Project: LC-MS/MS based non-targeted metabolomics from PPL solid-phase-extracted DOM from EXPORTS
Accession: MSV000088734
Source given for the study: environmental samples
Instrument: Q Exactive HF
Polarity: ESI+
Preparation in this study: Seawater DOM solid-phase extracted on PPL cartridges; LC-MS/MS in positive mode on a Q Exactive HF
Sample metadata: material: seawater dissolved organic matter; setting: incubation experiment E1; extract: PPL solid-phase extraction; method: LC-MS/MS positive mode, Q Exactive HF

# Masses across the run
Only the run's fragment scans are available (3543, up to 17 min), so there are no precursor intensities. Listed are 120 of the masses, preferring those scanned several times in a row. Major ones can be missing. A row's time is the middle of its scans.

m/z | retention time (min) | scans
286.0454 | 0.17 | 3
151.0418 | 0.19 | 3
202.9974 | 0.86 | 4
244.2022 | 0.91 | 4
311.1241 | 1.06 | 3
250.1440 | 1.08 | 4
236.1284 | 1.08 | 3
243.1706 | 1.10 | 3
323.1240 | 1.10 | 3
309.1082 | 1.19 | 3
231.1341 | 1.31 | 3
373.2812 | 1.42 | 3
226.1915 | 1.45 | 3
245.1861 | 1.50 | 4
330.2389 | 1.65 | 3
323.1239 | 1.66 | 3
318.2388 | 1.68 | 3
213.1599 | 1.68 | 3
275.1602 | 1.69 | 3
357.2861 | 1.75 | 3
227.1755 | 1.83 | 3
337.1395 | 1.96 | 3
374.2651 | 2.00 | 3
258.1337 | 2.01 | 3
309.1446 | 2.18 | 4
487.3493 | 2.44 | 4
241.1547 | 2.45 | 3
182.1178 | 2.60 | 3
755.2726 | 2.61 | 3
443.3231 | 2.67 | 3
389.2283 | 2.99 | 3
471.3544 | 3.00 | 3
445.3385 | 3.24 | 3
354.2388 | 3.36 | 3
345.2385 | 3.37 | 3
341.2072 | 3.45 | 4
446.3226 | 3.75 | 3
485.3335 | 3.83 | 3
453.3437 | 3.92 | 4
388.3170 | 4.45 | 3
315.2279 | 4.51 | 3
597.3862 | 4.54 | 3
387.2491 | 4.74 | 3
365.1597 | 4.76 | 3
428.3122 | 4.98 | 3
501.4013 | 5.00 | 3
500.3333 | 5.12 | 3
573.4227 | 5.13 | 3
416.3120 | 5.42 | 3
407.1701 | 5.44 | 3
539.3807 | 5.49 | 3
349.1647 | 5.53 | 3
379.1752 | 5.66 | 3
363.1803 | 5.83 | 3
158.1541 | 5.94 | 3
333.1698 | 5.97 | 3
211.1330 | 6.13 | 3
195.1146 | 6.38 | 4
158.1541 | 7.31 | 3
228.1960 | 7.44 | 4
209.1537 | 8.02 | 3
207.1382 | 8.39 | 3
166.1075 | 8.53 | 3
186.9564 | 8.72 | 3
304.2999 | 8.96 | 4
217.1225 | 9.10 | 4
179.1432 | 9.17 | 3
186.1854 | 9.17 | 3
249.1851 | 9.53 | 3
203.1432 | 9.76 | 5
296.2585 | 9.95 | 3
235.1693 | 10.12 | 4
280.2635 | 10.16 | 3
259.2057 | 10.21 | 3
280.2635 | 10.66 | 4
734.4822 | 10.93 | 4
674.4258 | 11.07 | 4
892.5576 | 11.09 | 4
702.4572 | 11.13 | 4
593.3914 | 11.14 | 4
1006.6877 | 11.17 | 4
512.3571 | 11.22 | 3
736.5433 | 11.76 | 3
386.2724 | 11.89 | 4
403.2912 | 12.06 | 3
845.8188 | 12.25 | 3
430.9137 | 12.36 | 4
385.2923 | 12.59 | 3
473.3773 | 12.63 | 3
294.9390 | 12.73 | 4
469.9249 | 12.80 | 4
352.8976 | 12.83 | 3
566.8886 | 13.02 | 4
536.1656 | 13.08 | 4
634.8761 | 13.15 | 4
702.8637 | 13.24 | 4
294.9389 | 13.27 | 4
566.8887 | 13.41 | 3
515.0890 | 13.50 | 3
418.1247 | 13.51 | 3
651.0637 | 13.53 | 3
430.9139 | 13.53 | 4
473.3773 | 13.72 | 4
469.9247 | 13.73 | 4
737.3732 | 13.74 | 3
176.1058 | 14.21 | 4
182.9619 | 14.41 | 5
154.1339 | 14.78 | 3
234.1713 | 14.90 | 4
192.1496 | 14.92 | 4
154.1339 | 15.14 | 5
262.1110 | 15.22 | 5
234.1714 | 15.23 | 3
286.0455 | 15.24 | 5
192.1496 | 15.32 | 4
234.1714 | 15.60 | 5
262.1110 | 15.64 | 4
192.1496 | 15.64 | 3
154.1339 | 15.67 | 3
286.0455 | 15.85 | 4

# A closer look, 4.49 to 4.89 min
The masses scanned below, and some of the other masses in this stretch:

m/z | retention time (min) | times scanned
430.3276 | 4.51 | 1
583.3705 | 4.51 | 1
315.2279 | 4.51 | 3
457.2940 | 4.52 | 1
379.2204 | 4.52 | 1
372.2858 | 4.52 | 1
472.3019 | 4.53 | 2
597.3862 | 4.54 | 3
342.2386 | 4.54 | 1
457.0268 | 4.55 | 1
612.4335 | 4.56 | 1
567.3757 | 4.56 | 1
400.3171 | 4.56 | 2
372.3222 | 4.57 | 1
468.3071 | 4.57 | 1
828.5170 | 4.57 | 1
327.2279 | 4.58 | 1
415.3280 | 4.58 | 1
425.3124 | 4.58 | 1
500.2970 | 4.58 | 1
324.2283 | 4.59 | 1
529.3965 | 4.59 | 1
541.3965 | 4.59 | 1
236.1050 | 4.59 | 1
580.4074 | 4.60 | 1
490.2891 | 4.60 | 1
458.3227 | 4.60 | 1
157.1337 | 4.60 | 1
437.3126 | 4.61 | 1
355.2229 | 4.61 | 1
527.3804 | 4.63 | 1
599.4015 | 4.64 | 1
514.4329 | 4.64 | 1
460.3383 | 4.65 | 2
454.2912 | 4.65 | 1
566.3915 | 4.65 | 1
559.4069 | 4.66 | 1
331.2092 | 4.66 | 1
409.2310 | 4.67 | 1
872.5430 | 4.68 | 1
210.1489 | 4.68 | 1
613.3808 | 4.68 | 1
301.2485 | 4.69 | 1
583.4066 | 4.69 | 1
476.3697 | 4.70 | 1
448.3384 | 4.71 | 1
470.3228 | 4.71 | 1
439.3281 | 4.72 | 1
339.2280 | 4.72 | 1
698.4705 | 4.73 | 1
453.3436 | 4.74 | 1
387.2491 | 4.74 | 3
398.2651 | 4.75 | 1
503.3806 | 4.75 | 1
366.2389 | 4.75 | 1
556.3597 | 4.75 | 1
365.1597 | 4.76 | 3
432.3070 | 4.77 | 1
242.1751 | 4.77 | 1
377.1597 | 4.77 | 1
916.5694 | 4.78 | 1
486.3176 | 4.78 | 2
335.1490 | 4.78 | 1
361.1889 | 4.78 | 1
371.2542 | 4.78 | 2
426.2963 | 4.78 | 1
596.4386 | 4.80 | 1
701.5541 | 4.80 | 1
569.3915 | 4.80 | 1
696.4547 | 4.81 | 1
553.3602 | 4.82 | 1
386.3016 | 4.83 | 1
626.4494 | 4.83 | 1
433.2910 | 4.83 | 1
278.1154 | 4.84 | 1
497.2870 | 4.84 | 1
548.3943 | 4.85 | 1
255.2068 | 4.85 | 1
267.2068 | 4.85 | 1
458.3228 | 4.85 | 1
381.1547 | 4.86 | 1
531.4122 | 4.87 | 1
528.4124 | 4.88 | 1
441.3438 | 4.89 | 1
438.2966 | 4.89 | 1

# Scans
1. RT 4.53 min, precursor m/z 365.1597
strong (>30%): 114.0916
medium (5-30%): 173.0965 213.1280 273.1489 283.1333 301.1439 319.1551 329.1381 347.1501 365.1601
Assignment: Likely formula C19H24O7 ([M+H]+, ion C19H25O7+).
Peaks:
173.0965 C12H13O+ (loss of C7H12O6)
213.1280 C15H17O+ (loss of C4H8O6)
273.1489 C17H21O3+ (loss of C2H4O4)
283.1333 C18H19O3+
301.1439 C18H21O4+ (loss of CH2O2 + H2O)
319.1551 C18H23O5+ (loss of CH2O2)
347.1501 C19H23O6+ (loss of H2O)
365.1601 precursor

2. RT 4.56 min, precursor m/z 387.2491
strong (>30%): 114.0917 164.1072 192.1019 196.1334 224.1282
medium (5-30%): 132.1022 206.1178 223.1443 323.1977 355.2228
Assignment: Likely formula C19H34N2O6 ([M+H]+, ion C19H35N2O6+).
Peaks:
114.0917 C6H12NO+
132.1022 C6H14NO2+
164.1072 C10H14NO+
192.1019 C11H14NO2+
196.1334 C11H18NO2+ (loss of C8H17NO4)
206.1178 C12H16NO2+
223.1443 C12H19N2O2+ (loss of C7H16O4)
224.1282 C12H18NO3+ (loss of C7H17NO3)
323.1977 C17H27N2O4+

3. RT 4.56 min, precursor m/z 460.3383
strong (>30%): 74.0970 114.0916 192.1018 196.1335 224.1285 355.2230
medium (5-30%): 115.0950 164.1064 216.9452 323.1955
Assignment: Likely formula C23H42N2O6 ([M+NH4]+, ion C23H46N3O6+). This scan alone may not settle the call.
Peaks:
74.0970 C4H12N+
114.0916 C6H12NO+
192.1018 C11H14NO2+
196.1335 C11H18NO2+
224.1285 C12H18NO3+

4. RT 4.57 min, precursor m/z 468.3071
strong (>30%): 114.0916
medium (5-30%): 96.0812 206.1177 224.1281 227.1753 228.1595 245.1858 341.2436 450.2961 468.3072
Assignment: Likely formula C24H41N3O6 ([M+H]+, ion C24H42N3O6+).
Peaks:
96.0812 C6H10N+
114.0916 C6H12NO+
206.1177 C12H16NO2+
224.1281 C12H18NO3+
227.1753 C12H23N2O2+
228.1595 C12H22NO3+
468.3072 precursor

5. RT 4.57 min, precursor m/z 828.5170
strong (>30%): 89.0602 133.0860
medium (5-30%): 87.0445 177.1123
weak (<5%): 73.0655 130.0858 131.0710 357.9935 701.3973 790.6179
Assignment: [M+NH4]+ of C36H74O19; best candidate, uncertain: OCCOCCOCCOCCOCCOCCOCCOCCOCCOCCOCCOCCOCCOCCOCCOCCOCCOCCO. Likely class: Organooxygen compounds.
Candidates for C36H74O19 [M+NH4]+, with the chance of each:
OCCOCCOCCOCCOCCOCCOCCOCCOCCOCCOCCOCCOCCOCCOCCOCCOCCOCCO 0.69
none of these 0.31
Peaks:
87.0445 C4H7O2+
89.0602 C4H9O2+
133.0860 C6H13O3+
177.1123 C8H17O4+

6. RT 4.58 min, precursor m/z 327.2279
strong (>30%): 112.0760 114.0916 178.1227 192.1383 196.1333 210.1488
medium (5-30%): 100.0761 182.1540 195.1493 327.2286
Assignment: Likely formula C17H30N2O4 ([M+H]+, ion C17H31N2O4+).
Peaks:
100.0761 C5H10NO+
112.0760 C6H10NO+
114.0916 C6H12NO+
178.1227 C11H16NO+ (loss of C6H15NO3)
182.1540 C11H20NO+ (loss of C6H11NO3)
192.1383 C12H18NO+ (loss of C5H13NO3)
195.1493 C11H19N2O+ (loss of C6H12O3)
196.1333 C11H18NO2+ (loss of C6H13NO2)
210.1488 C12H20NO2+ (loss of C5H11NO2)
327.2286 precursor

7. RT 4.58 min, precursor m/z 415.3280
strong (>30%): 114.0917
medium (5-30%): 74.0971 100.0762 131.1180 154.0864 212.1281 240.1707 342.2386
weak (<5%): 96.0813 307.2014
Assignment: By mass alone: 154.0864 C8H12NO2+, 131.1180 C6H15N2O+, 114.0917 C6H12NO+, 100.0762 C5H10NO+, 74.0971 C4H12N+. Candidate ion formulas, none certain: C21H43N4O4+ 0.13.

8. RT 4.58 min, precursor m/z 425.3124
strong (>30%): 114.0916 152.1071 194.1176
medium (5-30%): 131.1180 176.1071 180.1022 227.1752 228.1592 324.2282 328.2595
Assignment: By mass alone: 152.1071 C9H14NO+, 131.1180 C6H15N2O+, 114.0916 C6H12NO+.

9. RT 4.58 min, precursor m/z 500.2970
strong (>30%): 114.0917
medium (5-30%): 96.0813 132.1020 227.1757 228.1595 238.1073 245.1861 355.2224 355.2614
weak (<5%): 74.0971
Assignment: By mass alone: 132.1020 C6H14NO2+, 114.0917 C6H12NO+, 96.0813 C6H10N+.

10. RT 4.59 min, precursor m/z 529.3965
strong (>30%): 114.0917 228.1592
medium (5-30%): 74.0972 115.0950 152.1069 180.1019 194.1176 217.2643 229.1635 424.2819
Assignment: By mass alone: 114.0917 C6H12NO+, 74.0972 C4H12N+.

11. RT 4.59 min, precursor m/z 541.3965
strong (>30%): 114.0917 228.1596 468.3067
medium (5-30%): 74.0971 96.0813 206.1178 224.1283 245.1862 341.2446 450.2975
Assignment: Tentative composition C28H53N4O6+. Another ion of the same compound would help confirm this.
Peaks:
74.0971 C4H12N+
96.0813 C6H10N+
114.0917 C6H12NO+
206.1178 C12H16NO2+
224.1283 C12H18NO3+
228.1596 C12H22NO3+
245.1862 C12H25N2O3+
341.2446 C18H33N2O4+

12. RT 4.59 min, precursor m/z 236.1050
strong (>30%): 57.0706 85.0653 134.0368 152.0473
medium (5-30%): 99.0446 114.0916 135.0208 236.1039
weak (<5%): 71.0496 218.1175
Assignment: Likely formula C11H13N3O3 ([M+H]+, ion C11H14N3O3+).
Peaks:
57.0706 C4H9+ (loss of C7H5N3O3)
85.0653 C5H9O+ (loss of C6H5N3O2)
99.0446 C5H7O2+ (loss of C6H7N3O)
134.0368 C8H6O2+•
152.0473 C8H8O3+•
236.1039 precursor

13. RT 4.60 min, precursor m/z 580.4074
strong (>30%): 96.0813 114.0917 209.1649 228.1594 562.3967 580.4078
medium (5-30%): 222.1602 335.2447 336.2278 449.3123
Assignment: By mass alone: 114.0917 C6H12NO+, 96.0813 C6H10N+.

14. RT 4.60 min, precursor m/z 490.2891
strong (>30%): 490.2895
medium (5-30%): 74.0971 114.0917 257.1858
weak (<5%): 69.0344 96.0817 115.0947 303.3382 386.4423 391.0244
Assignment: Elutes with scan 4, and together they fit one molecule, C24H41N3O6, as [M+H]+ there and [M+Na]+ here. That would make the ion C24H41N3NaO6+.
Peaks:
69.0344 C4H5O+
74.0971 C4H12N+
96.0817 C6H10N+
114.0917 C6H12NO+
490.2895 precursor

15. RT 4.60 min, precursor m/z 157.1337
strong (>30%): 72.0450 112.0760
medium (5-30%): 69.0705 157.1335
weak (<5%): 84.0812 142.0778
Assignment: Likely formula C8H16N2O ([M+H]+, ion C8H17N2O+).
Candidates for C8H16N2O [M+H]+, with the chance of each:
N,N-dimethylpiperidine-1-carboxamide, CN(C)C(=O)N1CCCCC1 0.43
none of these 0.57
Peaks:
69.0705 C5H9+ (loss of C3H8N2O)
72.0450 C3H6NO+ (loss of C5H11N)
112.0760 C6H10NO+ (loss of C2H7N)
157.1335 precursor

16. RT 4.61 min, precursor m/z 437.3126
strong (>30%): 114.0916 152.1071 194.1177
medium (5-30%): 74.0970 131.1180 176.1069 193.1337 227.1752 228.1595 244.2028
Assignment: Likely formula C23H40N4O4 ([M+H]+, ion C23H41N4O4+).
Peaks:
74.0970 C4H12N+
114.0916 C6H12NO+
131.1180 C6H15N2O+
152.1071 C9H14NO+
176.1069 C11H14NO+
193.1337 C11H17N2O+
194.1177 C11H16NO2+
227.1752 C12H23N2O2+
228.1595 C12H22NO3+
244.2028 C12H26N3O2+ (loss of C11H15NO2)

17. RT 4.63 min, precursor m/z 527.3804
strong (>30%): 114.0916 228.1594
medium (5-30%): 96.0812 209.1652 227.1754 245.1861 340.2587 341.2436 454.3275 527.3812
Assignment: Likely formula C27H50N4O6 ([M+H]+, ion C27H51N4O6+). Likely class: Fatty Acyls.
Candidates for C27H50N4O6 [M+H]+, with the chance of each:
CCC(=O)NCCCCCC(=O)NCCCCCC(=O)NCCCCCC(=O)NCCCCCC(=O)O (in silico) 0.22
none of these 0.78
Peaks:
96.0812 C6H10N+
114.0916 C6H12NO+
209.1652 C12H21N2O+
227.1754 C12H23N2O2+
228.1594 C12H22NO3+
245.1861 C12H25N2O3+
527.3812 precursor

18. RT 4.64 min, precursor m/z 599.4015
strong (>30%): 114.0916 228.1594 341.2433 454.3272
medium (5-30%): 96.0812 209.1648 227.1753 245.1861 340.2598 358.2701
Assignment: [M+H]+ of C30H54N4O8; best candidate, uncertain: O=C(O)CCCCCNC(=O)CCCCCNC(=O)CCCCCNC(=O)CCCCCNC(=O)CCCCC(=O)O. Likely class: Fatty Acyls.
Candidates for C30H54N4O8 [M+H]+, with the chance of each:
O=C(O)CCCCCNC(=O)CCCCCNC(=O)CCCCCNC(=O)CCCCCNC(=O)CCCCC(=O)O 0.52
none of these 0.48
Peaks:
96.0812 C6H10N+
114.0916 C6H12NO+
209.1648 C12H21N2O+
227.1753 C12H23N2O2+
228.1594 C12H22NO3+
245.1861 C12H25N2O3+
340.2598 C18H34N3O3+

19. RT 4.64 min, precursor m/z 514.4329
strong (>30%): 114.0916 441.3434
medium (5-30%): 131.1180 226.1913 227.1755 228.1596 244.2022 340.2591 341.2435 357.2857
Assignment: By mass alone: 131.1180 C6H15N2O+, 114.0916 C6H12NO+.

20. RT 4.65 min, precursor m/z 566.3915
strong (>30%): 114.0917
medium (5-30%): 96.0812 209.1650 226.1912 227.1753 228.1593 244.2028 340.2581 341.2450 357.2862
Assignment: By mass alone: 114.0917 C6H12NO+, 96.0812 C6H10N+.

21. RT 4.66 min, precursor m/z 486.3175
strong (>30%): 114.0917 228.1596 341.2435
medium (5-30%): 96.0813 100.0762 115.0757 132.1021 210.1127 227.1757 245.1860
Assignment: Ion formula C24H44N3O7+; adduct and structure open. Likely class: Carboxylic acids and derivatives. Possibly formed in the source.
Peaks:
96.0813 C6H10N+
100.0762 C5H10NO+
114.0917 C6H12NO+
115.0757 C6H11O2+
132.1021 C6H14NO2+
210.1127 C11H16NO3+
227.1757 C12H23N2O2+
228.1596 C12H22NO3+
245.1860 C12H25N2O3+

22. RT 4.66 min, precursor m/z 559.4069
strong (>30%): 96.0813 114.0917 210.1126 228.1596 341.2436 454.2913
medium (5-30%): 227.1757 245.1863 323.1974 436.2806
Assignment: Likely formula C28H51N3O7 ([M+NH4]+, ion C28H55N4O7+).
Peaks:
96.0813 C6H10N+
114.0917 C6H12NO+
210.1126 C11H16NO3+
227.1757 C12H23N2O2+
228.1596 C12H22NO3+
245.1863 C12H25N2O3+

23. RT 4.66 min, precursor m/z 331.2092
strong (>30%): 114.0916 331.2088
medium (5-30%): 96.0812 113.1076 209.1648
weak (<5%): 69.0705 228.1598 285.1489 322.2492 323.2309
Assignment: Tentative composition C15H32NaO6+. Another ion of the same compound would help confirm this.

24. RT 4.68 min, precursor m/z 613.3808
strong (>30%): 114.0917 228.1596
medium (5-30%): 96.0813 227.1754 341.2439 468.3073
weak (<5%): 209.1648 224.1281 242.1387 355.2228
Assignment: By mass alone: 114.0917 C6H12NO+, 96.0813 C6H10N+.

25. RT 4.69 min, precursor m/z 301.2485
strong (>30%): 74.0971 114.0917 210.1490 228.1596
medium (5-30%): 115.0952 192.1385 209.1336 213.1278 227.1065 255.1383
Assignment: Tentative composition C16H33N2O3+. Much of the strong signal is not assigned to this ion.

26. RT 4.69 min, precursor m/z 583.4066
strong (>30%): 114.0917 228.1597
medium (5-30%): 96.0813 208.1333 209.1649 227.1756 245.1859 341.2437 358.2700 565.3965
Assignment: Likely formula C30H54N4O7 ([M+H]+, ion C30H55N4O7+).
Peaks:
96.0813 C6H10N+
114.0917 C6H12NO+
208.1333 C12H18NO2+
209.1649 C12H21N2O+
227.1756 C12H23N2O2+
228.1597 C12H22NO3+
245.1859 C12H25N2O3+
565.3965 C30H53N4O6+ (loss of H2O)

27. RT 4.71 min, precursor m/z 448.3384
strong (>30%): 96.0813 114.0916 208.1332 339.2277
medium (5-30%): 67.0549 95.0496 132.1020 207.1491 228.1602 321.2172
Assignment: By mass alone: 132.1020 C6H14NO2+, 114.0916 C6H12NO+, 96.0813 C6H10N+, 95.0496 C6H7O+, 67.0549 C5H7+.

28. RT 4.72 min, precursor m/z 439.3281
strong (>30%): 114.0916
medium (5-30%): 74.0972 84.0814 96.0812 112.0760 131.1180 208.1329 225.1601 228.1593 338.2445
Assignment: By mass alone: 131.1180 C6H15N2O+, 114.0916 C6H12NO+, 112.0760 C6H10NO+, 96.0812 C6H10N+, 84.0814 C5H10N+, 74.0972 C4H12N+. Candidate ion formulas, none certain: C23H43N4O4+ 0.29.

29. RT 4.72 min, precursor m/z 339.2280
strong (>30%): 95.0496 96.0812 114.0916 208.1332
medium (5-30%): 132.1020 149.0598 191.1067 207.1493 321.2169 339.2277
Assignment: Likely formula C18H30N2O4 ([M+H]+, ion C18H31N2O4+).
Peaks:
95.0496 C6H7O+
96.0812 C6H10N+
114.0916 C6H12NO+
132.1020 C6H14NO2+
149.0598 C9H9O2+ (loss of C9H22N2O2)
191.1067 C12H15O2+ (loss of C6H16N2O2)
207.1493 C12H19N2O+ (loss of C6H12O3)
208.1332 C12H18NO2+ (loss of C6H13NO2)
339.2277 precursor

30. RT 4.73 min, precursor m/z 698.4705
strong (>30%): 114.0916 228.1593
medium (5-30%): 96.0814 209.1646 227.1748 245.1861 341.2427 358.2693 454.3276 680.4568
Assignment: By mass alone: 114.0916 C6H12NO+, 96.0814 C6H10N+.

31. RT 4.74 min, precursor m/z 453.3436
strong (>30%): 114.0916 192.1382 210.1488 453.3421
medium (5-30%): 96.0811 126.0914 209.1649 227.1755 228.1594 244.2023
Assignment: [M+H]+ of C24H44N4O4; a weak lead is O=C1CCCCCNC(=O)CCCCCNC(=O)CCCCCNC(=O)CCCCCN1 or something close to it.
Candidates for C24H44N4O4 [M+H]+, with the chance of each:
O=C1CCCCCNC(=O)CCCCCNC(=O)CCCCCNC(=O)CCCCCN1 0.27
none of these 0.73
Peaks:
96.0811 C6H10N+
114.0916 C6H12NO+
126.0914 C7H12NO+
192.1382 C12H18NO+
209.1649 C12H21N2O+
210.1488 C12H20NO2+
227.1755 C12H23N2O2+
228.1594 C12H22NO3+
244.2023 C12H26N3O2+
453.3421 precursor

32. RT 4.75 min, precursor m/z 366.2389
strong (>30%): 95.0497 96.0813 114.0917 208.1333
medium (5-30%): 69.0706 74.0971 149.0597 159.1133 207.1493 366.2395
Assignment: Tentative composition C19H32N3O4+.
Peaks:
69.0706 C5H9+
74.0971 C4H12N+
95.0497 C6H7O+
96.0813 C6H10N+
114.0917 C6H12NO+
149.0597 C9H9O2+
159.1133 C7H15N2O2+
207.1493 C12H19N2O+ (loss of C7H13NO3)
208.1333 C12H18NO2+ (loss of C7H14N2O2)
366.2395 precursor

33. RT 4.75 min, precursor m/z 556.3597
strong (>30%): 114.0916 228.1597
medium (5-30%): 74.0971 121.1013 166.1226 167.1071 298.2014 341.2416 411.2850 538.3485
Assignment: By mass alone: 121.1013 C9H13+, 114.0916 C6H12NO+, 74.0971 C4H12N+.

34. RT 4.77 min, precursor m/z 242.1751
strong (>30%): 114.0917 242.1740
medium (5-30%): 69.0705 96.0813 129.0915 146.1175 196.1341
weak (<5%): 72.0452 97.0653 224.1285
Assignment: Ion formula C13H24NO3+; adduct and structure open.
Peaks:
69.0705 C5H9+ (loss of C8H15NO3)
72.0452 C3H6NO+ (loss of C10H18O2)
96.0813 C6H10N+ (loss of C7H14O3)
97.0653 C6H9O+ (loss of C7H15NO2)
114.0917 C6H12NO+ (loss of C7H12O2)
129.0915 C7H13O2+ (loss of C6H11NO)
146.1175 C7H16NO2+ (loss of C6H8O)
196.1341 C11H18NO2+ (loss of C2H6O)
242.1740 precursor

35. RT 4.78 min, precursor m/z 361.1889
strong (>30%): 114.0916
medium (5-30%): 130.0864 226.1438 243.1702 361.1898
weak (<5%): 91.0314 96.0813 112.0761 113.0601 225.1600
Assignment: Tentative composition C18H30KN2O3+. Another ion of the same compound would help confirm this.
Peaks:
114.0916 C6H12NO+
130.0864 C6H12NO2+
225.1600 C12H21N2O2+ (loss of C6H9KO)
226.1438 C12H20NO3+ (loss of C6H10KN)
361.1898 precursor

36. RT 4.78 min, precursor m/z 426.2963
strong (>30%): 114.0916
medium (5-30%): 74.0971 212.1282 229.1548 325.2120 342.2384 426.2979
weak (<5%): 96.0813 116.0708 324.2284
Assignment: Tentative composition C22H40N3O5+.
Peaks:
74.0971 C4H12N+
114.0916 C6H12NO+
116.0708 C5H10NO2+
212.1282 C11H18NO3+
229.1548 C11H21N2O3+ (loss of C11H19NO2)
324.2284 C17H30N3O3+ (loss of C5H10O2)
426.2979 precursor

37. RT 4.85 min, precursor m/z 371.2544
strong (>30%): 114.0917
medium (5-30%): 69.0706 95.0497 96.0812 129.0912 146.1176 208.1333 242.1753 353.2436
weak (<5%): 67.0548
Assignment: Likely formula C19H34N2O5 ([M+H]+, ion C19H35N2O5+). Likely class: Fatty Acyls.
Peaks:
67.0548 C5H7+
69.0706 C5H9+
95.0497 C6H7O+
96.0812 C6H10N+
114.0917 C6H12NO+
129.0912 C7H13O2+
146.1176 C7H16NO2+
208.1333 C12H18NO2+ (loss of C7H17NO3)
242.1753 C13H24NO3+ (loss of C6H11NO2)

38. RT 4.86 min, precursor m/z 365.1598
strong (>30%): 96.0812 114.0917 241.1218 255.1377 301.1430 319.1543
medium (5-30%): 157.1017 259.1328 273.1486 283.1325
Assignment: Likely formula C19H24O7 ([M+H]+, ion C19H25O7+).
Peaks:
157.1017 C12H13+
273.1486 C17H21O3+ (loss of C2H4O4)
319.1543 C18H23O5+ (loss of CH2O2)

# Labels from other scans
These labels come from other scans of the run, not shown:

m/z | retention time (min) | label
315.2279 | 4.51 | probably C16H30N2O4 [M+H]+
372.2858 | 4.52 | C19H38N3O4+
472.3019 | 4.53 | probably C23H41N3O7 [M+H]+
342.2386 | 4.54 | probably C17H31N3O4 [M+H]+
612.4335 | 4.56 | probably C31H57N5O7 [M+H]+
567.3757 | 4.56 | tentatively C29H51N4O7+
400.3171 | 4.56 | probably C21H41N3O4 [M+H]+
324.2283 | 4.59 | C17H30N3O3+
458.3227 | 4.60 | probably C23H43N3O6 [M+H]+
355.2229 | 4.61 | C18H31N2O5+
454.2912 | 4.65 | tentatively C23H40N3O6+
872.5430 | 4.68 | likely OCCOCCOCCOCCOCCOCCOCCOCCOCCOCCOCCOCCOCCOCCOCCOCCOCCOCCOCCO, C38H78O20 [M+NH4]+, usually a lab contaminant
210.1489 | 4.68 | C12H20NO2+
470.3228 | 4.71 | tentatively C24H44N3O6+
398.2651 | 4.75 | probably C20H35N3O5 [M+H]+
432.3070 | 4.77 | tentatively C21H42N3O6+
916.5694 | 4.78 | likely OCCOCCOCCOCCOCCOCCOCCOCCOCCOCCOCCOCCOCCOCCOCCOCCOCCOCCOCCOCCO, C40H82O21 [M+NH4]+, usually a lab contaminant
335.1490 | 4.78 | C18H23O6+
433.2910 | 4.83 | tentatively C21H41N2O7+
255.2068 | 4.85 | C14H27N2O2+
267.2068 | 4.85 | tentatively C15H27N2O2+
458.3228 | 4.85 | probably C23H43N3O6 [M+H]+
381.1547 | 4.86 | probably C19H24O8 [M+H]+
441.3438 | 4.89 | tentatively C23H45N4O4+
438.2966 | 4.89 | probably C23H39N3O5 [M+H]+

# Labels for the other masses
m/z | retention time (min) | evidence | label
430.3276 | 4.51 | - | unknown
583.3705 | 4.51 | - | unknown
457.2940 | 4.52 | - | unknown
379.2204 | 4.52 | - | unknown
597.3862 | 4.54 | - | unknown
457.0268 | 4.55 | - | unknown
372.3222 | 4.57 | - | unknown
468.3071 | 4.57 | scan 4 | probably C24H41N3O6 [M+H]+
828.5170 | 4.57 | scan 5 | tentatively OCCOCCOCCOCCOCCOCCOCCOCCOCCOCCOCCOCCOCCOCCOCCOCCOCCOCCO, C36H74O19 [M+NH4]+, usually a lab contaminant
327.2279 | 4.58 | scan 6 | probably C17H30N2O4 [M+H]+
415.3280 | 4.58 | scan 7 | unknown
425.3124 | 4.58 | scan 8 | unknown
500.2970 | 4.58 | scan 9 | unknown
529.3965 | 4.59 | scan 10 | unknown
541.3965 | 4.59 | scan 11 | tentatively C28H53N4O6+
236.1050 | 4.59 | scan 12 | probably C11H13N3O3 [M+H]+
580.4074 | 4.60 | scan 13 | unknown
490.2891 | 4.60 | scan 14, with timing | probably [M+Na]+ of the molecule that gives 468.3071 (C24H41N3O6)
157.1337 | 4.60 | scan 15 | probably C8H16N2O [M+H]+
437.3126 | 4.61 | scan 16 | probably C23H40N4O4 [M+H]+
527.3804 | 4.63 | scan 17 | probably C27H50N4O6 [M+H]+
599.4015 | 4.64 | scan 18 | tentatively O=C(O)CCCCCNC(=O)CCCCCNC(=O)CCCCCNC(=O)CCCCCNC(=O)CCCCC(=O)O, C30H54N4O8 [M+H]+, usually a lab contaminant
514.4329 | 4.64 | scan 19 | unknown
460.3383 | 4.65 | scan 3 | probably C23H42N2O6 [M+NH4]+
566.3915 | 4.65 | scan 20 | unknown
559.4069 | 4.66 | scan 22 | probably C28H51N3O7 [M+NH4]+
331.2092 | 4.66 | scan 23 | tentatively C15H32NaO6+
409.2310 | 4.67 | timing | probably [M+Na]+ of the molecule that gives 387.2491 (C19H34N2O6)
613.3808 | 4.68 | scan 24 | unknown
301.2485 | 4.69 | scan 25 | tentatively C16H33N2O3+ (the spectrum may be mixed)
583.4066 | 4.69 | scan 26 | probably C30H54N4O7 [M+H]+
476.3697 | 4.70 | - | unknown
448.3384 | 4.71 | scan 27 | unknown
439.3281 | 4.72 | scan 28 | unknown
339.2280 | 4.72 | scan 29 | probably C18H30N2O4 [M+H]+
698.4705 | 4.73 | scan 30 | unknown
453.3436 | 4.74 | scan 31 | tentatively O=C1CCCCCNC(=O)CCCCCNC(=O)CCCCCNC(=O)CCCCCN1 or an isomer, C24H44N4O4 [M+H]+, usually a lab contaminant
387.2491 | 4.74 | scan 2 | probably C19H34N2O6 [M+H]+
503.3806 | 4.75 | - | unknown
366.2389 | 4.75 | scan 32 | tentatively C19H32N3O4+
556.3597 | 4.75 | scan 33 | unknown
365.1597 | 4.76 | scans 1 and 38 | probably C19H24O7 [M+H]+
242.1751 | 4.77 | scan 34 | C13H24NO3+
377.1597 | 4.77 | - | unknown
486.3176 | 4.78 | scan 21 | C24H44N3O7+
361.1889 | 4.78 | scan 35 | tentatively C18H30KN2O3+
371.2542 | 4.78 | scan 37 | probably C19H34N2O5 [M+H]+
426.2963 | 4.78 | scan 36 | tentatively C22H40N3O5+
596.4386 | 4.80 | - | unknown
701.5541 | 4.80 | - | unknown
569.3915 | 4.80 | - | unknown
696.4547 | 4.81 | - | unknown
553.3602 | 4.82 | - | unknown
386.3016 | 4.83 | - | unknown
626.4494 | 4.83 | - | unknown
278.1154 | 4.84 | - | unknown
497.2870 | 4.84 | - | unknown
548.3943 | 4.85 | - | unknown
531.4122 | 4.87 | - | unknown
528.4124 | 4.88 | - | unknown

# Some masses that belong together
- At 4.57 min, 2 masses probably come from one molecule, C24H41N3O6: 468.3071 [M+H]+ and 490.2891 [M+Na]+.
- At 4.74 min, 2 masses probably come from one molecule, C19H34N2O6: 387.2491 [M+H]+ and 409.2310 [M+Na]+.